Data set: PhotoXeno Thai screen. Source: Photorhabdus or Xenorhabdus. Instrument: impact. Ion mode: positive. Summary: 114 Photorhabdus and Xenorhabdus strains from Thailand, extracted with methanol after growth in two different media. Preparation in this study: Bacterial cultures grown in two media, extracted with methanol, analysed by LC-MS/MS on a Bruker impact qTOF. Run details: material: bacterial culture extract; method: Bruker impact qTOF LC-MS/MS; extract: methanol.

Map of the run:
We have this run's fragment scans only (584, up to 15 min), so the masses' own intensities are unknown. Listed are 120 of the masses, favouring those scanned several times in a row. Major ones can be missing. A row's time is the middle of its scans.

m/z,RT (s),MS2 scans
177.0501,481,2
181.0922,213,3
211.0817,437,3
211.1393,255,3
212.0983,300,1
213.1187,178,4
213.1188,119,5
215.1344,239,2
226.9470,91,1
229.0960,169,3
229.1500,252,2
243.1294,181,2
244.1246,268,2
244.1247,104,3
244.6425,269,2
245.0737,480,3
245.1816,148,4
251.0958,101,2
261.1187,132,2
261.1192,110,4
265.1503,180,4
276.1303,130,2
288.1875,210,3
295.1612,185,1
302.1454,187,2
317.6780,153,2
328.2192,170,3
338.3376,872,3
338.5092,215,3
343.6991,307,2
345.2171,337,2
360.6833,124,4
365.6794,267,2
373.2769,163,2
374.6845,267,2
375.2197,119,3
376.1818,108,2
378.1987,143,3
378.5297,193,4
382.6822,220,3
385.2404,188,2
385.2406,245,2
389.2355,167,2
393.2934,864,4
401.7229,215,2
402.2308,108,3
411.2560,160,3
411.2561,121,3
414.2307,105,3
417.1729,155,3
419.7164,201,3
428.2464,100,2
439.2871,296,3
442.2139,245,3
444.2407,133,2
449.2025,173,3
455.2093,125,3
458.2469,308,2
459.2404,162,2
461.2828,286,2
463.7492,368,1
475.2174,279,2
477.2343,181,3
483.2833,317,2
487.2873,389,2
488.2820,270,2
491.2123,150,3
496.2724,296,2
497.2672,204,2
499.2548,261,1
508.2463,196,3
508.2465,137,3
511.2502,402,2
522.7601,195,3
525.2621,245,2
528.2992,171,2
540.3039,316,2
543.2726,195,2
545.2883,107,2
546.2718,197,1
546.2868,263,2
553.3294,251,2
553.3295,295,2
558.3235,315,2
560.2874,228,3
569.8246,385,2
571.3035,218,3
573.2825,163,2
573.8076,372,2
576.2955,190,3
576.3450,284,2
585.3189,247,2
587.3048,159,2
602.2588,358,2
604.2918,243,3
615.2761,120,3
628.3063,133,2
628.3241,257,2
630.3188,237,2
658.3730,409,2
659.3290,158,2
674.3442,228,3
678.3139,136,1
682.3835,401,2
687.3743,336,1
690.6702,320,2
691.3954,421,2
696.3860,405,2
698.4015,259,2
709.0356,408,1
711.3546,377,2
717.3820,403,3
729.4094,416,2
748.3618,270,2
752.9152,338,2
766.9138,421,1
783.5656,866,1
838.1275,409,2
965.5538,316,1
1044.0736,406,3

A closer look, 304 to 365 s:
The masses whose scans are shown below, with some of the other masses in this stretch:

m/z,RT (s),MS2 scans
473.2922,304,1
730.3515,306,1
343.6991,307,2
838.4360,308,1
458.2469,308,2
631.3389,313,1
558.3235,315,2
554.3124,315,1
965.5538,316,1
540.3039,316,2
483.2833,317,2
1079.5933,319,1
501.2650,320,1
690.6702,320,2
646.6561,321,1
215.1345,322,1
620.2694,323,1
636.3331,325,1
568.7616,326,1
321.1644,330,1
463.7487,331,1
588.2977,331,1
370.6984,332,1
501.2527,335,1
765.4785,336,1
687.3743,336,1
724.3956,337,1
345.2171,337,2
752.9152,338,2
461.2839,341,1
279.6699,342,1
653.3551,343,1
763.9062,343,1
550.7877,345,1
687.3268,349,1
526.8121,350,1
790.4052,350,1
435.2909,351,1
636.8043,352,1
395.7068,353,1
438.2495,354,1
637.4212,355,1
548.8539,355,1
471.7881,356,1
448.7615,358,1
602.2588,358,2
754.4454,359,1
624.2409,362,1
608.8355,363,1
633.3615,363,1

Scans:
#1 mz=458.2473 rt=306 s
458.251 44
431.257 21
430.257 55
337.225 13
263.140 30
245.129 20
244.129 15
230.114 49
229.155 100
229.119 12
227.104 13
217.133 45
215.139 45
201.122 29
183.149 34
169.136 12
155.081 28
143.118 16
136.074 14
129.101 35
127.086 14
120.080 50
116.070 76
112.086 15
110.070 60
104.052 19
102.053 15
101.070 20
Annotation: Best ion formula, uncertain: C22H32N7O4+. This scan alone may not settle the call. (p = 0.65).
Peaks: 101.070: C4H9N2O+ | 110.070: C5H8N3+ | 112.086: C5H10N3+ | 116.070: C5H10NO2+ | 127.086: C6H11N2O+ | 136.074: C8H10NO+ | 143.118: C7H15N2O+ | 155.081: C7H11N2O2+ | 201.122: C9H17N2O3+ | 217.133: C13H17N2O+ | 430.257: C21H32N7O3+ (CO lost) | 458.251: C22H32N7O4+ precursor

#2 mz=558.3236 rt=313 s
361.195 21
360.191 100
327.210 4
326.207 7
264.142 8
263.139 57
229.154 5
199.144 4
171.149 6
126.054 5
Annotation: Tentatively CC(C)C(N)C(=O)NC(C(=O)N1CCCC1C(=O)N1CCCC1C(=O)NC(Cc1ccccc1)C(=O)O)C(C)C or a related isomer (C29H43N5O6, [M+H]+). (p = 0.70). Likely class: Polypeptides.
Peaks: 126.054: C6H8NO2+ | 171.149: C9H19N2O+ | 199.144: C10H19N2O2+ | 360.191: C19H26N3O4+

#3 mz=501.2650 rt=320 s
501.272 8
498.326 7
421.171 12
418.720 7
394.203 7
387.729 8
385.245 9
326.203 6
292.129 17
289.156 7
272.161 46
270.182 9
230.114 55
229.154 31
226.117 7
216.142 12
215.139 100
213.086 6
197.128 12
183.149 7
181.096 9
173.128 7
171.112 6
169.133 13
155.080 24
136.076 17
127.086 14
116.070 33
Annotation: Low-mass fragments fit 116.070 C5H10NO2+.

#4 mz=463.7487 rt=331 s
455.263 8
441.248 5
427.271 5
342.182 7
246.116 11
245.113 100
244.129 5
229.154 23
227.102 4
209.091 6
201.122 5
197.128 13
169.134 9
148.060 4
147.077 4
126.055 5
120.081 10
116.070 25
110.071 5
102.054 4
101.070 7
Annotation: Low-mass fragments fit 116.070 C5H10NO2+, 101.070 C4H9N2O+.

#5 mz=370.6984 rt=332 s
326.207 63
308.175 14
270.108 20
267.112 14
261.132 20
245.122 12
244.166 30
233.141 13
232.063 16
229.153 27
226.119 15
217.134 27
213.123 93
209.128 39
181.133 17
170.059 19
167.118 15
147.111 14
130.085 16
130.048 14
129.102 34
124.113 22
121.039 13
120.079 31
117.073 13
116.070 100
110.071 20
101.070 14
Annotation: Low-mass fragments fit 147.111 C6H15N2O2+, 124.113 C8H14N+, 116.070 C5H10NO2+, 101.070 C4H9N2O+.

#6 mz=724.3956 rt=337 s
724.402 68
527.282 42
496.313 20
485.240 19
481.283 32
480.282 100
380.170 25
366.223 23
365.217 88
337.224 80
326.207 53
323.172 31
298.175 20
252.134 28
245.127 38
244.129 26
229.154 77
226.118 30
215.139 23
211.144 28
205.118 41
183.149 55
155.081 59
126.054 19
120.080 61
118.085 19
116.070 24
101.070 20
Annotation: Low-mass fragments fit 118.085 C5H12NO2+, 116.070 C5H10NO2+, 101.070 C4H9N2O+. Candidate ion formulas, none certain: C32H54N9O10+, score 0.15.

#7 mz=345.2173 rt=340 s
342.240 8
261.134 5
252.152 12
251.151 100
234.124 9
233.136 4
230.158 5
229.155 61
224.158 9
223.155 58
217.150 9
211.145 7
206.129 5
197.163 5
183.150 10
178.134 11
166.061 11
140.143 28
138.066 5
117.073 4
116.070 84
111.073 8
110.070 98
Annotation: Reads as magnesium adduct ion (MgC13H34N2O5Na+). (p = 0.51)

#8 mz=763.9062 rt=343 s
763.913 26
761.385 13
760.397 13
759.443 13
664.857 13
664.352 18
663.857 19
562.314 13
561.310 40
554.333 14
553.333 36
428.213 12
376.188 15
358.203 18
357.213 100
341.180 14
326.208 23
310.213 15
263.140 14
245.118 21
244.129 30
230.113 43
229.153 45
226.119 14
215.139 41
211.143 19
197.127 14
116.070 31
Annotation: Low-mass fragments fit 116.070 C5H10NO2+.

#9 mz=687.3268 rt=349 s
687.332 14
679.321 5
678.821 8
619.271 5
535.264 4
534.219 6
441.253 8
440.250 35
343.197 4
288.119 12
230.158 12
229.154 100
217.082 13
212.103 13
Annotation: No annotation.

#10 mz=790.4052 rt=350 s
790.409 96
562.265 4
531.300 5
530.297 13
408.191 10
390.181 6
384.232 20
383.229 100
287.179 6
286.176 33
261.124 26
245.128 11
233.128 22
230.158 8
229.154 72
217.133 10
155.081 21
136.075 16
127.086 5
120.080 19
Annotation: [M+H]+ of C41H55N7O9; probably CCC(C)C(NC(=O)C1CCCN1C(=O)CNC(=O)C1CCCN1C(=O)C(Cc1ccccc1)NC(=O)C1CCCN1C(=O)C(N)Cc1ccc(O)cc1)C(=O)O or a near isomer. (p = 0.73).
Peaks: 127.086: C6H11N2O+ | 136.075: C8H10NO+ | 155.081: C7H11N2O2+ | 217.133: C13H17N2O+ | 233.128: C13H17N2O2+ | 790.409: C41H56N7O9+ precursor

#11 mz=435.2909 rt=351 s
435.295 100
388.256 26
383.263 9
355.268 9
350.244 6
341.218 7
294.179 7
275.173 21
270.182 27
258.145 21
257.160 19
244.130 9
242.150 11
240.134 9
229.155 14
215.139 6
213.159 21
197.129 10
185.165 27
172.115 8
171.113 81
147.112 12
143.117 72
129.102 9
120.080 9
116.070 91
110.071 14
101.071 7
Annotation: Low-mass fragments fit 116.070 C5H10NO2+, 101.071 C4H9N2O+.

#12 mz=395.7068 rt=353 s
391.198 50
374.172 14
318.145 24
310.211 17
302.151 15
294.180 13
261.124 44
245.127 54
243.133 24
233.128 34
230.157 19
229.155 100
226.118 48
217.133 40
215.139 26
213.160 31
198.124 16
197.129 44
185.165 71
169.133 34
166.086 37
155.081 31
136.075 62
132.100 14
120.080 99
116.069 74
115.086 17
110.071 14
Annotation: Low-mass fragments fit 116.069 C5H10NO2+, 115.086 C5H11N2O+.

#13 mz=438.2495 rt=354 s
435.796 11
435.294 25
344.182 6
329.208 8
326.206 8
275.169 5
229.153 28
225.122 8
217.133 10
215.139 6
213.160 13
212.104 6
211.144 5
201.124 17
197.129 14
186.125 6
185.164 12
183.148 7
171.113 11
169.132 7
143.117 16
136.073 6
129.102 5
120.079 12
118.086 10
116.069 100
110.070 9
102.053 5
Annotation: Low-mass fragments fit 118.086 C5H12NO2+, 116.069 C5H10NO2+, 102.053 C4H8NO2+.

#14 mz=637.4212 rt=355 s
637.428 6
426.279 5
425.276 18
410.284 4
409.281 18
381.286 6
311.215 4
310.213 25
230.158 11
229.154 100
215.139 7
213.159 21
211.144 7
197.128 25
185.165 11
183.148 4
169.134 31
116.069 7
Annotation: Likely formula C32H56N6O7 ([M+H]+, ion C32H57N6O7+). (p = 0.84).
Peaks: 116.069: C5H10NO2+ | 169.134: C9H17N2O+ | 185.165: C10H21N2O+ | 197.128: C10H17N2O2+ | 211.144: C11H19N2O2+ | 213.159: C11H21N2O2+ | 409.281: C21H37N4O4+ | 425.276: C21H37N4O5+ | 637.428: C32H57N6O7+ precursor

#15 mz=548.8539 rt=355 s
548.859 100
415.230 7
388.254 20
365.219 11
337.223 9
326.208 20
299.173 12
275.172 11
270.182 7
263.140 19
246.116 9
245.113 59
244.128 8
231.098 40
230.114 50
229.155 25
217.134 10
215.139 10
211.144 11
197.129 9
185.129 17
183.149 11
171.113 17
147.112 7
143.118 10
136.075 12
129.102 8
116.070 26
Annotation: Low-mass fragments fit 116.070 C5H10NO2+.

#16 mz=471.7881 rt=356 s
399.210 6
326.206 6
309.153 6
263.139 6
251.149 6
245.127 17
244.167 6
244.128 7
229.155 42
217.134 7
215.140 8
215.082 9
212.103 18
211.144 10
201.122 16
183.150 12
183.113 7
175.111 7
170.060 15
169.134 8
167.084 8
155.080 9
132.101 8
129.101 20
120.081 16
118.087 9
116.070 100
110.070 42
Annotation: Low-mass fragments fit 118.087 C5H12NO2+, 116.070 C5H10NO2+.

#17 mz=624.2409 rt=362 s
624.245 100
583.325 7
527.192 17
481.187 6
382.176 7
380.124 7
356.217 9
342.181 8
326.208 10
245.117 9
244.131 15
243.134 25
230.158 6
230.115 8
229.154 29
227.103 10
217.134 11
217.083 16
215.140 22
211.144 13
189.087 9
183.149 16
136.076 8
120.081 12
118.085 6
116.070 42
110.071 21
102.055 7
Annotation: Likely formula C29H39N5O7S ([M+Na]+, ion C29H39N5NaO7S+). Another ion of the same compound would help confirm this. (p = 0.88).
Peaks: 102.055: C4H8NO2+ | 110.071: C5H8N3+ | 116.070: C5H10NO2+ | 118.085: C5H12NO2+ | 136.076: C8H10NO+ | 624.245: C29H39N5NaO7S+ precursor

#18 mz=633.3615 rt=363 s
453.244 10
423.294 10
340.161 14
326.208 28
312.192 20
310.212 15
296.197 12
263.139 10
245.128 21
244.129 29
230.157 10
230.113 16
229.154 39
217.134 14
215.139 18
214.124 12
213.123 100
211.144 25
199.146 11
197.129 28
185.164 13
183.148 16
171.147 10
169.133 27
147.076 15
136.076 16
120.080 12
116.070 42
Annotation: Low-mass fragments fit 116.070 C5H10NO2+.

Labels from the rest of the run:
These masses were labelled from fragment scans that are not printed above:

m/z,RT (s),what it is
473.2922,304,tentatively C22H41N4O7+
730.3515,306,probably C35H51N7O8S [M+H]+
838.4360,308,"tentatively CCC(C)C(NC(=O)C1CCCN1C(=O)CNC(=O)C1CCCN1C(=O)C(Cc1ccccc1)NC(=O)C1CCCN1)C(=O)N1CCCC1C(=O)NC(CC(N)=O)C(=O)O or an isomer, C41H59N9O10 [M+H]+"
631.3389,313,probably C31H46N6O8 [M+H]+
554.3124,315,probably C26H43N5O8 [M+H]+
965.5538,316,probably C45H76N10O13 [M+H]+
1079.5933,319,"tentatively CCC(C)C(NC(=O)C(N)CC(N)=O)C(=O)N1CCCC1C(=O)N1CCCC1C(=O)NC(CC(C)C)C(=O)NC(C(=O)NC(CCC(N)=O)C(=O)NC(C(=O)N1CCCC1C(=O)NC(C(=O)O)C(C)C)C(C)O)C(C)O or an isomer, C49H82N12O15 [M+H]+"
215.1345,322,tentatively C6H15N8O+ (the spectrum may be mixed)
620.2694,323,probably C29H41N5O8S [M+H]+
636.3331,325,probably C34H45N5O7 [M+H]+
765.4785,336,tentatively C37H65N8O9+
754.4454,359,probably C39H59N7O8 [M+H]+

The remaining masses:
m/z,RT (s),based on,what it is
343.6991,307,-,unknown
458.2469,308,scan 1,tentatively C22H32N7O4+
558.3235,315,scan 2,"tentatively CC(C)C(N)C(=O)NC(C(=O)N1CCCC1C(=O)N1CCCC1C(=O)NC(Cc1ccccc1)C(=O)O)C(C)C or an isomer, C29H43N5O6 [M+H]+"
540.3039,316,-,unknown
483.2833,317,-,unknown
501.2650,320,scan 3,unknown
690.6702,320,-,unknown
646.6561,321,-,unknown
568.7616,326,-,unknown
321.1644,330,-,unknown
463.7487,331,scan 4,unknown
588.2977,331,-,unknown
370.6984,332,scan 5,unknown
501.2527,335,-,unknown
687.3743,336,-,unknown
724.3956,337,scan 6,unknown
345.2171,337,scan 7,probably a magnesium adduct ion
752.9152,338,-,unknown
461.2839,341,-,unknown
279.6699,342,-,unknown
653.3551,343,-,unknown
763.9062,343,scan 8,unknown
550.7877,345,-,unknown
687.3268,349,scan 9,unknown
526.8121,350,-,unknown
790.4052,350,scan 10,"likely CCC(C)C(NC(=O)C1CCCN1C(=O)CNC(=O)C1CCCN1C(=O)C(Cc1ccccc1)NC(=O)C1CCCN1C(=O)C(N)Cc1ccc(O)cc1)C(=O)O or an isomer, C41H55N7O9 [M+H]+"
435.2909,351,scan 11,unknown
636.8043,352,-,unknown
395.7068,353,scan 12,unknown
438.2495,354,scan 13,unknown
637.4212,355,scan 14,probably C32H56N6O7 [M+H]+
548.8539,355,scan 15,unknown
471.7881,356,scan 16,unknown
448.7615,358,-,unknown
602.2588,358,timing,probably [M+H]+ of the molecule that gives 624.2409 (C29H39N5O7S)
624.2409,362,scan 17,probably C29H39N5O7S [M+Na]+
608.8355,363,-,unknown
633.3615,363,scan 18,unknown

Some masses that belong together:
- At 362 s, 2 masses probably come from one molecule, C29H39N5O7S: 624.2409 [M+Na]+ and 602.2588 [M+H]+.